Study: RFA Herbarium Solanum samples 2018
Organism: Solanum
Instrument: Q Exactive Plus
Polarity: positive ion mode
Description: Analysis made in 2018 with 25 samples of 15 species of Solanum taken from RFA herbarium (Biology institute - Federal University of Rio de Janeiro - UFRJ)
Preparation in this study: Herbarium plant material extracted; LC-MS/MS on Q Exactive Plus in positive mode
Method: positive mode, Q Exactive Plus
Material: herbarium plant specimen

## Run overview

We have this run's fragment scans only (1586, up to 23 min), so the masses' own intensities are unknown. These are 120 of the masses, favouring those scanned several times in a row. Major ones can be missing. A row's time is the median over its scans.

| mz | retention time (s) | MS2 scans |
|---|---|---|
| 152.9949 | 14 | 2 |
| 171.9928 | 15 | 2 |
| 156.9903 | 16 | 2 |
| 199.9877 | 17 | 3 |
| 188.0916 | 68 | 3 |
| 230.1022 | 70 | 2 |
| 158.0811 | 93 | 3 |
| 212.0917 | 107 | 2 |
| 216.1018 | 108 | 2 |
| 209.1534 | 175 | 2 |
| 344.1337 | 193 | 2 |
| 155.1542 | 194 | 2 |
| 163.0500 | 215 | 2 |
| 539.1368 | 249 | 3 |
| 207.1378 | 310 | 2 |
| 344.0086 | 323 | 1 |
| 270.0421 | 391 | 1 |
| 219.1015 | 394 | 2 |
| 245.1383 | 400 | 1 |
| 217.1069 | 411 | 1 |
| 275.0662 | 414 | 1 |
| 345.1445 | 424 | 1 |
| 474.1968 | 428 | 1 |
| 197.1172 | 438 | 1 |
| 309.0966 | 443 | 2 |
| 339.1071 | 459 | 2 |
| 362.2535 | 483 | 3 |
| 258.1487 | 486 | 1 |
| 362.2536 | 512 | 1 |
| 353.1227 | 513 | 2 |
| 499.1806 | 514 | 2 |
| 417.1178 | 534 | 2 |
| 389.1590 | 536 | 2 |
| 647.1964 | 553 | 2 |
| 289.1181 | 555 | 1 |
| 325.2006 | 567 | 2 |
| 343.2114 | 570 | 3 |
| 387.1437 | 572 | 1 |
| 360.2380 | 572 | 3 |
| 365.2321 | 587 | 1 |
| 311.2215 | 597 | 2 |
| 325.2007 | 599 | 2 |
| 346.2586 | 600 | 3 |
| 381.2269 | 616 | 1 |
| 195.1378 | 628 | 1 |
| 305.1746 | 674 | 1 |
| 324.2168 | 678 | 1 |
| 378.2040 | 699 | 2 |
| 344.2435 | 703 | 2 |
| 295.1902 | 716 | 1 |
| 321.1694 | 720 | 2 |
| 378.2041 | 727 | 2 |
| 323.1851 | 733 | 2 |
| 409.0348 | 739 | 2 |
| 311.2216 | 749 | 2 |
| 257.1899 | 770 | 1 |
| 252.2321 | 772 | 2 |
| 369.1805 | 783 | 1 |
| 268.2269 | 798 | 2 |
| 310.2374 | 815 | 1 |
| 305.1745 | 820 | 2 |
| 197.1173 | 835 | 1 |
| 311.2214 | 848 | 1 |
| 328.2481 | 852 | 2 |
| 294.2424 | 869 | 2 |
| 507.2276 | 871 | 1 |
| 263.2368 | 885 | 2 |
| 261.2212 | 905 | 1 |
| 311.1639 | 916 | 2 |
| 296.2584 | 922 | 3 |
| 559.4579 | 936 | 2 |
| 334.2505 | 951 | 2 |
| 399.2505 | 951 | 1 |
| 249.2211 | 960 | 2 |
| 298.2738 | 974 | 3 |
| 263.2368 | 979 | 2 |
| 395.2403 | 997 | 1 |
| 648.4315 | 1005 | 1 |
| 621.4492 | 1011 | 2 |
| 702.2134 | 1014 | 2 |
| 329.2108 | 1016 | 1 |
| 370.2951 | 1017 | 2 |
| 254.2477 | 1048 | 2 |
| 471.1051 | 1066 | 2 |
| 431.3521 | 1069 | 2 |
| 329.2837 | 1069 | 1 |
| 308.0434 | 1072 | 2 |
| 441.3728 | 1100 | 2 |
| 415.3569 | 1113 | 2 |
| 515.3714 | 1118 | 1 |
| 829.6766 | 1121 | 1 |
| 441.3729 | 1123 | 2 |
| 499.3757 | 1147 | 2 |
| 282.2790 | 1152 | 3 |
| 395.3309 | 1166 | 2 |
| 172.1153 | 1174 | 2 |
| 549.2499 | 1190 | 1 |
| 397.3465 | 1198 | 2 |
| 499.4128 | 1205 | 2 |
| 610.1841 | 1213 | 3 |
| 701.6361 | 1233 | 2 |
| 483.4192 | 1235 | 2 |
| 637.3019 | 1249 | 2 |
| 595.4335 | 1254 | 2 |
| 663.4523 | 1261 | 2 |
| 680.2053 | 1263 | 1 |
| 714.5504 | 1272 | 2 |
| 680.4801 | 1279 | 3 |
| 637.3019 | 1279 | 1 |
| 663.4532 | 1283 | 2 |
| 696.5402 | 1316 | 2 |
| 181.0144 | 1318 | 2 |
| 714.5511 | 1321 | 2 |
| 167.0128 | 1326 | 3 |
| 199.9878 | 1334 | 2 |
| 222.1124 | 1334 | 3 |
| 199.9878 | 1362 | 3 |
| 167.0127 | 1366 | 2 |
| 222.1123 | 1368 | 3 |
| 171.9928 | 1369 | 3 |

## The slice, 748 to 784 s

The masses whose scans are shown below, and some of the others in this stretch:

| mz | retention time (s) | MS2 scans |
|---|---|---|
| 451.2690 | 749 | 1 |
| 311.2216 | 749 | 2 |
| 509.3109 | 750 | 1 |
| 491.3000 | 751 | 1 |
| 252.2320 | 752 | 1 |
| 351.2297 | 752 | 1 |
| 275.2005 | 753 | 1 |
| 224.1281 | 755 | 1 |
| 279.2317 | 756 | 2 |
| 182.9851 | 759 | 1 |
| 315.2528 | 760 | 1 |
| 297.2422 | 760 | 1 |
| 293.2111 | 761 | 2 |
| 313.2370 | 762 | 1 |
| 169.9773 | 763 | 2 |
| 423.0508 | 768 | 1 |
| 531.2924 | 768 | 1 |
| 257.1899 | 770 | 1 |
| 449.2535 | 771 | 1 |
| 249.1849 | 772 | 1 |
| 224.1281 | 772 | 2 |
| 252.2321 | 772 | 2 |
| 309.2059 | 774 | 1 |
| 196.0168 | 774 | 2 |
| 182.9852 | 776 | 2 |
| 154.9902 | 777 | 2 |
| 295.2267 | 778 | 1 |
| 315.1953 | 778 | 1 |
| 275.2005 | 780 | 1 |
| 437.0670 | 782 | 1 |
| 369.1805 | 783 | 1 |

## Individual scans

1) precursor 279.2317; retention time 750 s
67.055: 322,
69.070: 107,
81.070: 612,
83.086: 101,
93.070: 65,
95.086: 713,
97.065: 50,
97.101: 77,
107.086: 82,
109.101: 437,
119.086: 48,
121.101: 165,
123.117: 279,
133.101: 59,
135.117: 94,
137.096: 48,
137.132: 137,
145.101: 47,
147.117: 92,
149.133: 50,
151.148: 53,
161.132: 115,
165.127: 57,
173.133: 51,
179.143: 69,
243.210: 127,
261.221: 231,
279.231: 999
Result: Composition C18H31O2+; not identified further. Class: Fatty Acyls.
Fragment ions:
- m/z 67.055 C5H7+
- m/z 69.070 C5H9+
- m/z 81.070 C6H9+
- m/z 83.086 C6H11+
- m/z 93.070 C7H9+
- m/z 95.086 C7H11+
- m/z 97.065 C6H9O+
- m/z 97.101 C7H13+
- m/z 107.086 C8H11+
- m/z 109.101 C8H13+
- m/z 119.086 C9H11+
- m/z 121.101 C9H13+
- m/z 123.117 C9H15+
- m/z 133.101 C10H13+
- m/z 135.117 C10H15+
- m/z 137.096 C9H13O+
- m/z 137.132 C10H17+
- m/z 145.101 C11H13+
- m/z 147.117 C11H15+
- m/z 149.133 C11H17+
- m/z 151.148 C11H19+
- m/z 161.132 C12H17+
- m/z 165.127 C11H17O+
- m/z 179.143 C12H19O+
- m/z 243.210 C18H27+ (2 H2O lost)
- m/z 261.221 C18H29O+ (H2O lost)
- m/z 279.231 C18H31O2+ precursor

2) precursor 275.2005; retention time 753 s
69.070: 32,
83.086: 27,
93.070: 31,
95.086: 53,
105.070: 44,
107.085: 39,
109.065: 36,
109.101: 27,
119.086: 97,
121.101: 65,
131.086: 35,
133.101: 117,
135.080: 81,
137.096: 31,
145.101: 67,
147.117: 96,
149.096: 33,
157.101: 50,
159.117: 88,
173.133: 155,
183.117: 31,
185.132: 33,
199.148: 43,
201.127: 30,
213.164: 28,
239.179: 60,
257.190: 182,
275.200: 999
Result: Composition C18H27O2+; not identified further. Class: Fatty Acyls.
Fragment ions:
- m/z 69.070 C5H9+
- m/z 83.086 C6H11+
- m/z 93.070 C7H9+
- m/z 95.086 C7H11+
- m/z 105.070 C8H9+
- m/z 107.085 C8H11+
- m/z 109.065 C7H9O+
- m/z 109.101 C8H13+
- m/z 119.086 C9H11+
- m/z 121.101 C9H13+
- m/z 131.086 C10H11+
- m/z 133.101 C10H13+
- m/z 135.080 C9H11O+
- m/z 137.096 C9H13O+
- m/z 145.101 C11H13+
- m/z 147.117 C11H15+
- m/z 149.096 C10H13O+
- m/z 157.101 C12H13+
- m/z 159.117 C12H15+
- m/z 173.133 C13H17+
- m/z 185.132 C14H17+ (C4H10O2 lost)
- m/z 199.148 C15H19+ (C3H8O2 lost)
- m/z 201.127 C14H17O+ (C4H10O lost)
- m/z 213.164 C16H21+ (C2H6O2 lost)
- m/z 239.179 C18H23+ (2 H2O lost)
- m/z 257.190 C18H25O+ (H2O lost)
- m/z 275.200 C18H27O2+ precursor

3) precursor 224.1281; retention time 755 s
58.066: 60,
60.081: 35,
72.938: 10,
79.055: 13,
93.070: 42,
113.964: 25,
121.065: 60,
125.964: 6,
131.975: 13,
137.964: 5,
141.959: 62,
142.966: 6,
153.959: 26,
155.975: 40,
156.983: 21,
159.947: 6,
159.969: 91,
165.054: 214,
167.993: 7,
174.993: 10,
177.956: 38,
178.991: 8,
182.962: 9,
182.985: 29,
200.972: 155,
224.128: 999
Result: Ion formula probably C12H18NO3+.

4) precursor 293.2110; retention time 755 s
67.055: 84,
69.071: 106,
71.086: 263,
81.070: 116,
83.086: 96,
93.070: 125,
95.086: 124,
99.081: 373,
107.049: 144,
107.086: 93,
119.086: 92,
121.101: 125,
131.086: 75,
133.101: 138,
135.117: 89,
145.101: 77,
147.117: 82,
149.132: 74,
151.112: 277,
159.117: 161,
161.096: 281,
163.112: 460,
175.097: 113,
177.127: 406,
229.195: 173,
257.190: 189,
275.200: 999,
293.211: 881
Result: Composition C18H29O3+; not identified further.
Fragment ions:
- m/z 67.055 C5H7+
- m/z 69.071 C5H9+
- m/z 71.086 C5H11+
- m/z 81.070 C6H9+
- m/z 83.086 C6H11+
- m/z 93.070 C7H9+
- m/z 95.086 C7H11+
- m/z 99.081 C6H11O+
- m/z 107.049 C7H7O+
- m/z 107.086 C8H11+
- m/z 119.086 C9H11+
- m/z 121.101 C9H13+
- m/z 131.086 C10H11+
- m/z 133.101 C10H13+
- m/z 135.117 C10H15+
- m/z 145.101 C11H13+
- m/z 147.117 C11H15+
- m/z 149.132 C11H17+
- m/z 151.112 C10H15O+
- m/z 159.117 C12H15+
- m/z 161.096 C11H13O+
- m/z 163.112 C11H15O+
- m/z 177.127 C12H17O+
- m/z 229.195 C17H25+ (CH2O2 + H2O lost)
- m/z 257.190 C18H25O+ (2 H2O lost)
- m/z 275.200 C18H27O2+ (H2O lost)
- m/z 293.211 C18H29O3+ precursor

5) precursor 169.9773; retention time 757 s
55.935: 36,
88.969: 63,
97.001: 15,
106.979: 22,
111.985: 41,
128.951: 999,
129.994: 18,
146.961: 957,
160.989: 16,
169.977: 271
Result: Reads as inorganic or metal-containing ion.

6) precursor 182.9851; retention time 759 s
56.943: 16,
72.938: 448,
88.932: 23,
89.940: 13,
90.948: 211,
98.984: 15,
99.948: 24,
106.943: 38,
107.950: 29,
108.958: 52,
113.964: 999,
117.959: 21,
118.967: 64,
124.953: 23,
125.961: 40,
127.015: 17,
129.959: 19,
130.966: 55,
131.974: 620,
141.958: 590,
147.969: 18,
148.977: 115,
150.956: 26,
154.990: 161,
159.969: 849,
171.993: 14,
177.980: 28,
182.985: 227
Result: Reads as inorganic or metal-containing ion.

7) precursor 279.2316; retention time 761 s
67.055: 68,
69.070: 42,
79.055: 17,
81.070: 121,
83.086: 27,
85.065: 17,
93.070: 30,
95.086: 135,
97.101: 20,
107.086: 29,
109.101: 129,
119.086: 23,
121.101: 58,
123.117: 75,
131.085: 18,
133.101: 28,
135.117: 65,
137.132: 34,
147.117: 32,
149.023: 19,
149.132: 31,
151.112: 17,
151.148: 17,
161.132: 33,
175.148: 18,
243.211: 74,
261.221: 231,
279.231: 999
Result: Composition C18H31O2+; not identified further. Class: Fatty Acyls.
Fragment ions:
- m/z 67.055 C5H7+
- m/z 69.070 C5H9+
- m/z 79.055 C6H7+
- m/z 81.070 C6H9+
- m/z 83.086 C6H11+
- m/z 85.065 C5H9O+
- m/z 93.070 C7H9+
- m/z 95.086 C7H11+
- m/z 97.101 C7H13+
- m/z 107.086 C8H11+
- m/z 109.101 C8H13+
- m/z 119.086 C9H11+
- m/z 121.101 C9H13+
- m/z 123.117 C9H15+
- m/z 131.085 C10H11+
- m/z 133.101 C10H13+
- m/z 135.117 C10H15+
- m/z 137.132 C10H17+
- m/z 147.117 C11H15+
- m/z 149.132 C11H17+
- m/z 151.112 C10H15O+
- m/z 151.148 C11H19+
- m/z 161.132 C12H17+
- m/z 175.148 C13H19+
- m/z 243.211 C18H27+ (2 H2O lost)
- m/z 261.221 C18H29O+ (H2O lost)
- m/z 279.231 C18H31O2+ precursor

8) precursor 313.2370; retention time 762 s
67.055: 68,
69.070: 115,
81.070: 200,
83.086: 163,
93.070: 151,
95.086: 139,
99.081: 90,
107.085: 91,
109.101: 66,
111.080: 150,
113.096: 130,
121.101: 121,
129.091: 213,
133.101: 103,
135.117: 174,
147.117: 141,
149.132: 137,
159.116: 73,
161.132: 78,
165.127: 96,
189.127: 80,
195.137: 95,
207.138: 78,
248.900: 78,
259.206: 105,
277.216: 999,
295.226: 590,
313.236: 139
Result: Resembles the [M+H-H2O]+ spectrum of FA 18:2;O3 (m/z 311.2217); the precursor differs by +H2. Ion formula C18H33O4+. Treat the relationship as a lead only.
Fragment ions:
- m/z 67.055 C5H7+
- m/z 69.070 C5H9+
- m/z 81.070 C6H9+
- m/z 83.086 C6H11+
- m/z 93.070 C7H9+
- m/z 95.086 C7H11+
- m/z 99.081 C6H11O+
- m/z 107.085 C8H11+
- m/z 109.101 C8H13+
- m/z 111.080 C7H11O+
- m/z 113.096 C7H13O+
- m/z 121.101 C9H13+
- m/z 133.101 C10H13+
- m/z 135.117 C10H15+
- m/z 147.117 C11H15+
- m/z 149.132 C11H17+
- m/z 159.116 C12H15+
- m/z 161.132 C12H17+
- m/z 165.127 C11H17O+
- m/z 195.137 C12H19O2+
- m/z 259.206 C18H27O+ (3 H2O lost)
- m/z 277.216 C18H29O2+ (2 H2O lost)
- m/z 295.226 C18H31O3+ (H2O lost)
- m/z 313.236 C18H33O4+ precursor

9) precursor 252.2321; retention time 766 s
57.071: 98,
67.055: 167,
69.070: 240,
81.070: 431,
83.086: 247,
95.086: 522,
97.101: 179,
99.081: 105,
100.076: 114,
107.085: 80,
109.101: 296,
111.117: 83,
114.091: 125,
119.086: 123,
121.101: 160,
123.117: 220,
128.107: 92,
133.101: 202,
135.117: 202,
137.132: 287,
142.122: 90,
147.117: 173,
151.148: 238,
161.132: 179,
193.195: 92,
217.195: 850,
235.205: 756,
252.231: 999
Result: Likely formula C16H29NO ([M+H]+, ion C16H30NO+). Class: Fatty Acyls.
Fragment ions:
- m/z 57.071 C4H9+
- m/z 67.055 C5H7+
- m/z 69.070 C5H9+
- m/z 81.070 C6H9+
- m/z 83.086 C6H11+
- m/z 95.086 C7H11+
- m/z 97.101 C7H13+
- m/z 99.081 C6H11O+
- m/z 100.076 C5H10NO+
- m/z 107.085 C8H11+
- m/z 109.101 C8H13+
- m/z 111.117 C8H15+
- m/z 114.091 C6H12NO+
- m/z 119.086 C9H11+
- m/z 121.101 C9H13+
- m/z 123.117 C9H15+
- m/z 128.107 C7H14NO+
- m/z 133.101 C10H13+
- m/z 135.117 C10H15+
- m/z 137.132 C10H17+
- m/z 142.122 C8H16NO+
- m/z 151.148 C11H19+
- m/z 193.195 C14H25+ (C2H5NO lost)
- m/z 217.195 C16H25+ (H2O + NH3 lost)
- m/z 235.205 C16H27O+ (NH3 lost)
- m/z 252.231 C16H30NO+ precursor

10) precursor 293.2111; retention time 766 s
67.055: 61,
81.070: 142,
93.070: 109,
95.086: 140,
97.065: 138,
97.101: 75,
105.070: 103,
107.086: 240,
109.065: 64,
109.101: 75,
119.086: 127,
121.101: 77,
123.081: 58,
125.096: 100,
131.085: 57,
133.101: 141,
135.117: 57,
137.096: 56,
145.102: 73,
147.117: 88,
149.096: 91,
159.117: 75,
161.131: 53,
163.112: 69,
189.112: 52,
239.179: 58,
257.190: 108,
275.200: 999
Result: Lipid FA 18:2;O3 (C18H32O5, [M+H-2H2O]+), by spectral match. Belongs to fatty acid.
Fragment ions:
- m/z 67.055 C5H7+
- m/z 81.070 C6H9+
- m/z 93.070 C7H9+
- m/z 95.086 C7H11+
- m/z 97.065 C6H9O+
- m/z 97.101 C7H13+
- m/z 105.070 C8H9+
- m/z 107.086 C8H11+
- m/z 109.065 C7H9O+
- m/z 109.101 C8H13+
- m/z 119.086 C9H11+
- m/z 121.101 C9H13+
- m/z 123.081 C8H11O+
- m/z 125.096 C8H13O+
- m/z 131.085 C10H11+
- m/z 133.101 C10H13+
- m/z 135.117 C10H15+
- m/z 137.096 C9H13O+
- m/z 145.102 C11H13+
- m/z 147.117 C11H15+
- m/z 149.096 C10H13O+
- m/z 159.117 C12H15+
- m/z 163.112 C11H15O+
- m/z 239.179 C18H23+ (3 H2O lost)
- m/z 257.190 C18H25O+ (2 H2O lost)
- m/z 275.200 C18H27O2+ (H2O lost)

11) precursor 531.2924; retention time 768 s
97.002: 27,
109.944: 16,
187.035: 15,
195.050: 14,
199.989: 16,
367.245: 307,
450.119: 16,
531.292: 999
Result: Ion formula probably C28H44NaO8+.
Fragment ions:
- m/z 195.050 C6H11O7+
- m/z 367.245 C19H36NaO5+
- m/z 531.292 C28H44NaO8+ precursor

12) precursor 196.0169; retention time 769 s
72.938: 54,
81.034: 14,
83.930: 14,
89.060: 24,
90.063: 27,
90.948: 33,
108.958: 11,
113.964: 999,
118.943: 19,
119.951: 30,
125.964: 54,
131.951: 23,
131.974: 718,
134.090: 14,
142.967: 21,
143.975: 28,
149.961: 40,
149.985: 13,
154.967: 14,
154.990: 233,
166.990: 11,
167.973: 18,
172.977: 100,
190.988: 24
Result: Reads as inorganic or metal-containing ion.

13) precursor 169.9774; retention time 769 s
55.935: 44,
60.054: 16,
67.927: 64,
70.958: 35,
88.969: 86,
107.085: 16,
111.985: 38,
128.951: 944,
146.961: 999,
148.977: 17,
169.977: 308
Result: Reads as inorganic or metal-containing ion.

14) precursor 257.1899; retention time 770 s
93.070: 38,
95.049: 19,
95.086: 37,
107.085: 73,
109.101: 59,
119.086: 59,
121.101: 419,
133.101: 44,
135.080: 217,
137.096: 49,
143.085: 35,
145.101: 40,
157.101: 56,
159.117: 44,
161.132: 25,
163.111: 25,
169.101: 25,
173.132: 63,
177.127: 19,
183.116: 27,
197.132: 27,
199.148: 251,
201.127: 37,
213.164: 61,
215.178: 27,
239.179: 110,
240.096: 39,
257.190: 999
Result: Composition C18H25O+; not identified further. Class: Prenol lipids.
Fragment ions:
- m/z 93.070 C7H9+
- m/z 95.049 C6H7O+
- m/z 95.086 C7H11+
- m/z 107.085 C8H11+
- m/z 109.101 C8H13+
- m/z 119.086 C9H11+
- m/z 121.101 C9H13+
- m/z 133.101 C10H13+
- m/z 135.080 C9H11O+
- m/z 137.096 C9H13O+
- m/z 143.085 C11H11+
- m/z 145.101 C11H13+
- m/z 157.101 C12H13+
- m/z 159.117 C12H15+ (C6H10O lost)
- m/z 161.132 C12H17+ (C6H8O lost)
- m/z 163.111 C11H15O+ (C7H10 lost)
- m/z 169.101 C13H13+ (C5H12O lost)
- m/z 173.132 C13H17+ (C5H8O lost)
- m/z 177.127 C12H17O+ (C6H8 lost)
- m/z 183.116 C14H15+ (C4H10O lost)
- m/z 197.132 C15H17+ (C3H8O lost)
- m/z 199.148 C15H19+ (C3H6O lost)
- m/z 201.127 C14H17O+ (C4H8 lost)
- m/z 213.164 C16H21+ (C2H4O lost)
- m/z 239.179 C18H23+ (H2O lost)
- m/z 257.190 C18H25O+ precursor

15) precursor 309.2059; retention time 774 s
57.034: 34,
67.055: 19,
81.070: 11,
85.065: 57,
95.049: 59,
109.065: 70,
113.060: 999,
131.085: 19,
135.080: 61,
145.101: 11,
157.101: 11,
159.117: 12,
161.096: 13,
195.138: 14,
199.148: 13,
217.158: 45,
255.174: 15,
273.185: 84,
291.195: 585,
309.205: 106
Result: Composition C18H29O4+; not identified further.
Fragment ions:
- m/z 85.065 C5H9O+
- m/z 95.049 C6H7O+
- m/z 109.065 C7H9O+
- m/z 113.060 C6H9O2+
- m/z 135.080 C9H11O+
- m/z 217.158 C15H21O+ (C3H8O3 lost)
- m/z 273.185 C18H25O2+ (2 H2O lost)
- m/z 291.195 C18H27O3+ (H2O lost)
- m/z 309.205 C18H29O4+ precursor

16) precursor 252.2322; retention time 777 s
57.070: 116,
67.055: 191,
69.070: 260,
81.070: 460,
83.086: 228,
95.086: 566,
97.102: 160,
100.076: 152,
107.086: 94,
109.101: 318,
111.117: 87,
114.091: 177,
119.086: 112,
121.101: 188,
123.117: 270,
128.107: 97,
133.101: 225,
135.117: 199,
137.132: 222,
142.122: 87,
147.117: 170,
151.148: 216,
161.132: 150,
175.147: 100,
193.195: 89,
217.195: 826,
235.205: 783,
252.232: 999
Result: Likely formula C16H29NO ([M+H]+, ion C16H30NO+).
Fragment ions:
- m/z 57.070 C4H9+
- m/z 67.055 C5H7+
- m/z 69.070 C5H9+
- m/z 81.070 C6H9+
- m/z 83.086 C6H11+
- m/z 95.086 C7H11+
- m/z 97.102 C7H13+
- m/z 100.076 C5H10NO+
- m/z 107.086 C8H11+
- m/z 109.101 C8H13+
- m/z 111.117 C8H15+
- m/z 114.091 C6H12NO+
- m/z 119.086 C9H11+
- m/z 121.101 C9H13+
- m/z 123.117 C9H15+
- m/z 128.107 C7H14NO+
- m/z 133.101 C10H13+
- m/z 135.117 C10H15+
- m/z 137.132 C10H17+
- m/z 142.122 C8H16NO+
- m/z 151.148 C11H19+
- m/z 175.147 C13H19+
- m/z 193.195 C14H25+ (C2H5NO lost)
- m/z 217.195 C16H25+ (H2O + NH3 lost)
- m/z 235.205 C16H27O+ (NH3 lost)
- m/z 252.232 C16H30NO+ precursor

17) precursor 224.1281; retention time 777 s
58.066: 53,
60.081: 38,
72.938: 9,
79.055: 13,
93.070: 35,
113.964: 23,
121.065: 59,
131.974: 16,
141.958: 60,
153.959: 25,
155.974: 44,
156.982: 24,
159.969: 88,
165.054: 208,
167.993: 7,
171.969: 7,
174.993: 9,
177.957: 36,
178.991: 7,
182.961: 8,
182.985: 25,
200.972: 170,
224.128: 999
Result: Ion formula probably C12H18NO3+.

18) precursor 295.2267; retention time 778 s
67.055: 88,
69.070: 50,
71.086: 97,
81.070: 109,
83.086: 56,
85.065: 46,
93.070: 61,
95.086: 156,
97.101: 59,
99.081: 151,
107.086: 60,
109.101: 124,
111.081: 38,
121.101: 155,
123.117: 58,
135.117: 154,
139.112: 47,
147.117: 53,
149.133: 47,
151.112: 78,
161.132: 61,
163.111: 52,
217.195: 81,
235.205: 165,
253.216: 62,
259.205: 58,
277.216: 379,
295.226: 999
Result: Composition C18H31O3+; not identified further.
Fragment ions:
- m/z 67.055 C5H7+
- m/z 69.070 C5H9+
- m/z 71.086 C5H11+
- m/z 81.070 C6H9+
- m/z 83.086 C6H11+
- m/z 85.065 C5H9O+
- m/z 93.070 C7H9+
- m/z 95.086 C7H11+
- m/z 97.101 C7H13+
- m/z 99.081 C6H11O+
- m/z 107.086 C8H11+
- m/z 109.101 C8H13+
- m/z 111.081 C7H11O+
- m/z 121.101 C9H13+
- m/z 123.117 C9H15+
- m/z 135.117 C10H15+
- m/z 139.112 C9H15O+
- m/z 147.117 C11H15+
- m/z 149.133 C11H17+
- m/z 151.112 C10H15O+
- m/z 161.132 C12H17+
- m/z 163.111 C11H15O+
- m/z 217.195 C16H25+ (C2H6O3 lost)
- m/z 235.205 C16H27O+ (C2H4O2 lost)
- m/z 253.216 C16H29O2+ (C2H2O lost)
- m/z 277.216 C18H29O2+ (H2O lost)
- m/z 295.226 C18H31O3+ precursor

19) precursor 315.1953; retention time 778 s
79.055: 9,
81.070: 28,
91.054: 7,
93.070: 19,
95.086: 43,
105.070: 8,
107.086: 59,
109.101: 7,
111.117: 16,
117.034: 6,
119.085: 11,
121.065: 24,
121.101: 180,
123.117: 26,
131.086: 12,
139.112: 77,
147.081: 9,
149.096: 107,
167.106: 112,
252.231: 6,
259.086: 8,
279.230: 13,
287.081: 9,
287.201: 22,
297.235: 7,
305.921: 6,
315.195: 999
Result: Composition C20H27O3+; not identified further.
Fragment ions:
- m/z 79.055 C6H7+
- m/z 81.070 C6H9+
- m/z 93.070 C7H9+
- m/z 95.086 C7H11+
- m/z 105.070 C8H9+
- m/z 107.086 C8H11+
- m/z 111.117 C8H15+
- m/z 119.085 C9H11+
- m/z 121.065 C8H9O+
- m/z 121.101 C9H13+
- m/z 123.117 C9H15+
- m/z 131.086 C10H11+
- m/z 139.112 C9H15O+
- m/z 147.081 C10H11O+
- m/z 149.096 C10H13O+
- m/z 167.106 C10H15O2+
- m/z 287.201 C19H27O2+ (CO lost)
- m/z 315.195 C20H27O3+ precursor

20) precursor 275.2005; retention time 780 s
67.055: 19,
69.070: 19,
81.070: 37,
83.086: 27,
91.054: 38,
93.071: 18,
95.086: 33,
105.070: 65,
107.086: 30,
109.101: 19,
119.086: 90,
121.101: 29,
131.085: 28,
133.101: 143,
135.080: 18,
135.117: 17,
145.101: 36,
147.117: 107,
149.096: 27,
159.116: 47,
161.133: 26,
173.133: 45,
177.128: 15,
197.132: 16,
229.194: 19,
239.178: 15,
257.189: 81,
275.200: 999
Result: Composition C18H27O2+; not identified further. Class: Fatty Acyls.
Fragment ions:
- m/z 67.055 C5H7+
- m/z 69.070 C5H9+
- m/z 81.070 C6H9+
- m/z 83.086 C6H11+
- m/z 91.054 C7H7+
- m/z 93.071 C7H9+
- m/z 95.086 C7H11+
- m/z 105.070 C8H9+
- m/z 107.086 C8H11+
- m/z 109.101 C8H13+
- m/z 119.086 C9H11+
- m/z 121.101 C9H13+
- m/z 131.085 C10H11+
- m/z 133.101 C10H13+
- m/z 135.080 C9H11O+
- m/z 135.117 C10H15+
- m/z 145.101 C11H13+
- m/z 147.117 C11H15+
- m/z 149.096 C10H13O+
- m/z 159.116 C12H15+
- m/z 161.133 C12H17+
- m/z 173.133 C13H17+
- m/z 177.128 C12H17O+ (C6H10O lost)
- m/z 197.132 C15H17+
- m/z 229.194 C17H25+ (CH2O2 lost)
- m/z 257.189 C18H25O+ (H2O lost)
- m/z 275.200 C18H27O2+ precursor

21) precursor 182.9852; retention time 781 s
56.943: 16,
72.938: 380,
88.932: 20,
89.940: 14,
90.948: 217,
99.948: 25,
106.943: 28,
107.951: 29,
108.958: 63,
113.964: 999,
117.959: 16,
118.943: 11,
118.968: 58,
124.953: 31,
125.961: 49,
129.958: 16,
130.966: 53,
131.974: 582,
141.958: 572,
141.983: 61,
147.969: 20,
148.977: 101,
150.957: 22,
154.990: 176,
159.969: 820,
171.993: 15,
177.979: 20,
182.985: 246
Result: Reads as inorganic or metal-containing ion.

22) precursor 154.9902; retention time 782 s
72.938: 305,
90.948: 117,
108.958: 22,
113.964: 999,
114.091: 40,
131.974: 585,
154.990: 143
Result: Reads as inorganic or metal-containing ion.

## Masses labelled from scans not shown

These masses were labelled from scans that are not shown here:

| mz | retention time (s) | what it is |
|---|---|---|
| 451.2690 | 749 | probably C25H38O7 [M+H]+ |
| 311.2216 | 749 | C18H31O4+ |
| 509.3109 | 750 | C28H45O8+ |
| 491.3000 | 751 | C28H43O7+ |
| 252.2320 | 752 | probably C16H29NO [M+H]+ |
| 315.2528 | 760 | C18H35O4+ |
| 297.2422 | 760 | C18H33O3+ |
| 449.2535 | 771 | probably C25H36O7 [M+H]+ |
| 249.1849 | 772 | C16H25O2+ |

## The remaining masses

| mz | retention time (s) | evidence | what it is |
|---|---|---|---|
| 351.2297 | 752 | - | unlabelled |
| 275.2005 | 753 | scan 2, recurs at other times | C18H27O2+ (perhaps background, or a peak's tail) |
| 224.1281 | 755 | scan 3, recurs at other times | tentatively C12H18NO3+ (perhaps background, or a peak's tail) |
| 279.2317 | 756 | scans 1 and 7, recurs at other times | C18H31O2+ (perhaps background, or a peak's tail) |
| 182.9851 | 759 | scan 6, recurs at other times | probably an inorganic or metal-containing ion (perhaps background, or a peak's tail) |
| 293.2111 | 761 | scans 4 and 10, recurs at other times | putatively FA 18:2;O3, C18H32O5 [M+H-2H2O]+ (perhaps background, or a peak's tail) |
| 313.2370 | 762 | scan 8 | C18H33O4+ |
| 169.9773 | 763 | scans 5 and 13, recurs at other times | probably an inorganic or metal-containing ion (perhaps background, or a peak's tail) |
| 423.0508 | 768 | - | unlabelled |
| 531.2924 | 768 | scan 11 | tentatively C28H44NaO8+ |
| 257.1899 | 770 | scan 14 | C18H25O+ |
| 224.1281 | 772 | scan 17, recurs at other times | tentatively C12H18NO3+ (perhaps background, or a peak's tail) |
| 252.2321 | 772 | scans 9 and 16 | probably C16H29NO [M+H]+ |
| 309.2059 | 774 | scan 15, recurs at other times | C18H29O4+ (perhaps background, or a peak's tail) |
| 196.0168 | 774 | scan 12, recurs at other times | probably an inorganic or metal-containing ion (perhaps background, or a peak's tail) |
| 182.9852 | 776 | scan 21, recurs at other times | probably an inorganic or metal-containing ion (perhaps background, or a peak's tail) |
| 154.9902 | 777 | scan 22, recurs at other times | probably an inorganic or metal-containing ion (perhaps background, or a peak's tail) |
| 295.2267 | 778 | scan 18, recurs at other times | C18H31O3+ (perhaps background, or a peak's tail) |
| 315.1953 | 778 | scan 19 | C20H27O3+ |
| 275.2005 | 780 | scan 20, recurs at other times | C18H27O2+ (perhaps background, or a peak's tail) |
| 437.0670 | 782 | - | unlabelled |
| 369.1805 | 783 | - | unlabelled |